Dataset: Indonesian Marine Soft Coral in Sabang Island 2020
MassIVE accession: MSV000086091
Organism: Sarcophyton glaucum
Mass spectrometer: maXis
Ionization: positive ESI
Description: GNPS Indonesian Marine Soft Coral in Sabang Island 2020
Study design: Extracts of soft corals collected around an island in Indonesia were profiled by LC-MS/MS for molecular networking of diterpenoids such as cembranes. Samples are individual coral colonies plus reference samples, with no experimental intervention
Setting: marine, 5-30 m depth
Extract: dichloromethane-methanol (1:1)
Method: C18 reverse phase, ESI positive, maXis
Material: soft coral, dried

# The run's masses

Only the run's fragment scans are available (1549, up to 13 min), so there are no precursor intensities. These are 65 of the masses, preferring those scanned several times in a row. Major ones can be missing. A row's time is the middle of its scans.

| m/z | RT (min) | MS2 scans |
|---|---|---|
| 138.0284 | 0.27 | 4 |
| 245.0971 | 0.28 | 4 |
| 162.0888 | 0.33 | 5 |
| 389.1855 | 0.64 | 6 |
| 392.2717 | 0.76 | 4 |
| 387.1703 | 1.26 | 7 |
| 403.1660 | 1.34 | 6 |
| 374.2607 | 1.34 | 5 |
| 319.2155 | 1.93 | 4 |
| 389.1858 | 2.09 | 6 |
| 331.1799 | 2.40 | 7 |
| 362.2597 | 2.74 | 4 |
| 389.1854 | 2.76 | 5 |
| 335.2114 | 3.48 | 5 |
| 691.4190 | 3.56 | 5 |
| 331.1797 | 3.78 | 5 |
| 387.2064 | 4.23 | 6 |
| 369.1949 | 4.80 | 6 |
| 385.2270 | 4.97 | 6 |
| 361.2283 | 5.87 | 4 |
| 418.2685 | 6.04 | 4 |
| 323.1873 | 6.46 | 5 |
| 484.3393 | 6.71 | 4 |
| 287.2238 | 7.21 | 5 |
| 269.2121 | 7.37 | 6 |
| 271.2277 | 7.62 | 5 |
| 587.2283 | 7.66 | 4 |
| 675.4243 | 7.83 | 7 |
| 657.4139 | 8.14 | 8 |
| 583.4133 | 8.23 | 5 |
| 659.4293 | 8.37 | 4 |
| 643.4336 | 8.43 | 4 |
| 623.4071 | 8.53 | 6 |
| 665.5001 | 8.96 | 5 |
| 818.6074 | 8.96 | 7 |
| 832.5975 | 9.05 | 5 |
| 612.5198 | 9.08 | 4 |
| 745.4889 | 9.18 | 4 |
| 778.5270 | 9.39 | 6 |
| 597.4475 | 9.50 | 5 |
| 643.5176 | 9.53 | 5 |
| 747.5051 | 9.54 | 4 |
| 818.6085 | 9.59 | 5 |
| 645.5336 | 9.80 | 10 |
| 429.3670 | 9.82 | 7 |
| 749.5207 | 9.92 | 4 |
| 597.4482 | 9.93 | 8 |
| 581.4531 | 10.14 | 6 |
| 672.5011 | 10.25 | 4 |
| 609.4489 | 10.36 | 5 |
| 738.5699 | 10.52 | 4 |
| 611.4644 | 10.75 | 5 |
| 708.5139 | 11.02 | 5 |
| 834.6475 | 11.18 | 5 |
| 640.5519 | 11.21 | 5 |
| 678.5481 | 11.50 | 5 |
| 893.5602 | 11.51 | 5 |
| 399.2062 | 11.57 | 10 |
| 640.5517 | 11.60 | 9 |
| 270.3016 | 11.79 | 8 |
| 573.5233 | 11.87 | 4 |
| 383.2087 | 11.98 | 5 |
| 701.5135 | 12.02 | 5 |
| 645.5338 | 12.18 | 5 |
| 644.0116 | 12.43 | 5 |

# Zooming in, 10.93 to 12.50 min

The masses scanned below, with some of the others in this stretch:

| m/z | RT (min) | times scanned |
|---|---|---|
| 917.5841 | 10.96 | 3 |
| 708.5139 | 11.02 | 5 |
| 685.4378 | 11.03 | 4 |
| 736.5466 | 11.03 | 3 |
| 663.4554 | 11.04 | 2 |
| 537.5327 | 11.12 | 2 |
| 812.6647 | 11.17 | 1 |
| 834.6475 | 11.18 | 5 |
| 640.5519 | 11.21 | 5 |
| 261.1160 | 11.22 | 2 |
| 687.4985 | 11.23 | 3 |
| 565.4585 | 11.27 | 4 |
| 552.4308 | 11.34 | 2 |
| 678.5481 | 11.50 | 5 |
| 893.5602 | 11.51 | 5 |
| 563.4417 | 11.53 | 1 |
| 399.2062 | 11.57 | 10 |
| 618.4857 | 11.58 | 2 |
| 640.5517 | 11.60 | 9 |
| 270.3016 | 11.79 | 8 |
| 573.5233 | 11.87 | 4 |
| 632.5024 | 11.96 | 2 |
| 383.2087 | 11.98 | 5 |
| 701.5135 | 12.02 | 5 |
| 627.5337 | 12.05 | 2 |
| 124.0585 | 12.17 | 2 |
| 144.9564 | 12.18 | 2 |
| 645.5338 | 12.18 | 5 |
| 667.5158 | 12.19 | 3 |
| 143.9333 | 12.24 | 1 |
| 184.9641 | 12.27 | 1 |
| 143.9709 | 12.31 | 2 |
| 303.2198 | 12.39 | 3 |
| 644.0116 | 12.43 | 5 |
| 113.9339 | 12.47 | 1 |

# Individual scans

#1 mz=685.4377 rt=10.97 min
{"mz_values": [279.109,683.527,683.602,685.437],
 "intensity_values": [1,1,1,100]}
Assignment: The ion is C42H63NaO4P+. This ion alone may not settle the call.

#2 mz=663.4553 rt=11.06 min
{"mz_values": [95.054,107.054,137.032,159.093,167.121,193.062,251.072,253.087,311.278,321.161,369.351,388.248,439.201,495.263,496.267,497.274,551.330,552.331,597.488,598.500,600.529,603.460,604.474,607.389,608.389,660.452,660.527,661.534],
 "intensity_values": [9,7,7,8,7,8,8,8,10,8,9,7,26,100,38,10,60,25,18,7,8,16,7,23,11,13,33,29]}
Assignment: The ion is C42H64O4P+.

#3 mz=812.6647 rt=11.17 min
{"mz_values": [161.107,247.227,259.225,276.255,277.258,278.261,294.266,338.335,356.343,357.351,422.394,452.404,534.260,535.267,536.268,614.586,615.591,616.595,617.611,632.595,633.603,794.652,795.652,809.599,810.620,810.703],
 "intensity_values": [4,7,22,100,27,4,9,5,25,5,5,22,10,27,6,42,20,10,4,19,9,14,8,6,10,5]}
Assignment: Ion formula probably C47H90NO9+.

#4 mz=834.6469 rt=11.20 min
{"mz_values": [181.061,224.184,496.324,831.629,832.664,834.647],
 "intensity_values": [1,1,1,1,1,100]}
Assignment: Ion formula probably C47H89NNaO9+. This ion alone may not settle the call.

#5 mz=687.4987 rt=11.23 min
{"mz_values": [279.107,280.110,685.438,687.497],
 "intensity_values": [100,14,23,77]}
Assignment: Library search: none. Tentative formulas, best first: C38H72O8P+ 0.15.

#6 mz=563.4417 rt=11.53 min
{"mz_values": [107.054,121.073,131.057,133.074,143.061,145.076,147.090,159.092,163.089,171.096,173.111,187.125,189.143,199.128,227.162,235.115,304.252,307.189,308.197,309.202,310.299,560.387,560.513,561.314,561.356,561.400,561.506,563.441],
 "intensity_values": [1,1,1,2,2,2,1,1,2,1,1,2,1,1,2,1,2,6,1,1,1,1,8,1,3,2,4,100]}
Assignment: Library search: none. No confident formula. Small ions: 143.061 C9H7N2+.

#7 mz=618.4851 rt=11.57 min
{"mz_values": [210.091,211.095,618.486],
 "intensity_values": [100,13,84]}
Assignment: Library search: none. Tentative formulas, best first: C36H64N3O5+ 0.26.

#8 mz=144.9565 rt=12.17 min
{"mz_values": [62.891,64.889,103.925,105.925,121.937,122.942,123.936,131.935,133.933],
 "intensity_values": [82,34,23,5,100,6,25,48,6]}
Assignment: Reads as inorganic or metal-containing ion. Confidence 0.80.

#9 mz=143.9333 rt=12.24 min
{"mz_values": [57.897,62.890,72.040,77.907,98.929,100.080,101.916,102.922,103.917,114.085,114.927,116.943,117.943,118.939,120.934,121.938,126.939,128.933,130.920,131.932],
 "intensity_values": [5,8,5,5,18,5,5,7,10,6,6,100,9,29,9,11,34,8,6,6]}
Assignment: Reads as inorganic or metal-containing ion. Confidence 0.80.

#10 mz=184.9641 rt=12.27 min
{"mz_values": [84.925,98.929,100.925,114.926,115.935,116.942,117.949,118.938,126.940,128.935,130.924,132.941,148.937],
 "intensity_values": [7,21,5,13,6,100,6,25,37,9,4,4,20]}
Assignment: Reads as inorganic or metal-containing ion. Confidence 0.80.

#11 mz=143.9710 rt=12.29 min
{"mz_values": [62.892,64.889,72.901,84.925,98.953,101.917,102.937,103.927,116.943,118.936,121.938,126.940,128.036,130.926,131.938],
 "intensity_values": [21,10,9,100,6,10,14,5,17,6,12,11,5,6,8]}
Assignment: Reads as inorganic or metal-containing ion. Confidence 0.80.

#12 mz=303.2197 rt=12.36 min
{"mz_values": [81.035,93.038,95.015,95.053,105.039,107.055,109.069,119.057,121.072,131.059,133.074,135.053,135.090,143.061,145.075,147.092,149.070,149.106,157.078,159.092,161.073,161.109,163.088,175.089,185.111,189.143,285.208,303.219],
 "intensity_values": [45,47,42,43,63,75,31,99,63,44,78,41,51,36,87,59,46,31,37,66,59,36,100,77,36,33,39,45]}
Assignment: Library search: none. No confident formula. Losses from the precursor: H2O to 285.208.

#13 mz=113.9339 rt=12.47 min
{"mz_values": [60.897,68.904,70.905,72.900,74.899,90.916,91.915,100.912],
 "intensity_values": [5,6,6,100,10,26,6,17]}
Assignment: Reads as inorganic or metal-containing ion. Confidence 0.80.

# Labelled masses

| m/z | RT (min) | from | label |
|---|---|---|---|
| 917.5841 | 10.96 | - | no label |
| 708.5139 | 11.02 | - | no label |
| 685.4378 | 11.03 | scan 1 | probably C42H63NaO4P+ |
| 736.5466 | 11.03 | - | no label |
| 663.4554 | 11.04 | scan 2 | probably C42H64O4P+ |
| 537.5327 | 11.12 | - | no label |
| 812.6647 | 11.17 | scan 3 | tentatively C47H90NO9+ |
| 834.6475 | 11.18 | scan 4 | tentatively C47H89NNaO9+ |
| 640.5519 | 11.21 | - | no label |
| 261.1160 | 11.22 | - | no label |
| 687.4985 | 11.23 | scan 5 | no label |
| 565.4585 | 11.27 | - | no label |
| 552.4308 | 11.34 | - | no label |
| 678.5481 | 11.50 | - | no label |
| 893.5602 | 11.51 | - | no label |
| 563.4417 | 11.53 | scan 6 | no label |
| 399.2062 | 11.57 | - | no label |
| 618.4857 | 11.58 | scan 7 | no label |
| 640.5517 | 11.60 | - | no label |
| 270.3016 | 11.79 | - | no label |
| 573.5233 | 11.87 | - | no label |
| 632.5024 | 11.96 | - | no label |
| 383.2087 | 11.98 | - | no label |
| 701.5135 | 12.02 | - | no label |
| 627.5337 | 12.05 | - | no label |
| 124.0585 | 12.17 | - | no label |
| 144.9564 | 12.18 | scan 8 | probably an inorganic or metal-containing ion |
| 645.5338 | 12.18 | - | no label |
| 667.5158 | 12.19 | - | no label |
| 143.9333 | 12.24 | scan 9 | probably an inorganic or metal-containing ion |
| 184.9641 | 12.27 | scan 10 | probably an inorganic or metal-containing ion |
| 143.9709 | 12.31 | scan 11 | probably an inorganic or metal-containing ion |
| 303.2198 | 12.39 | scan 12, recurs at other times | no label (perhaps background, or a peak's tail) |
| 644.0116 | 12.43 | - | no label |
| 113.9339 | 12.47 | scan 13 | probably an inorganic or metal-containing ion |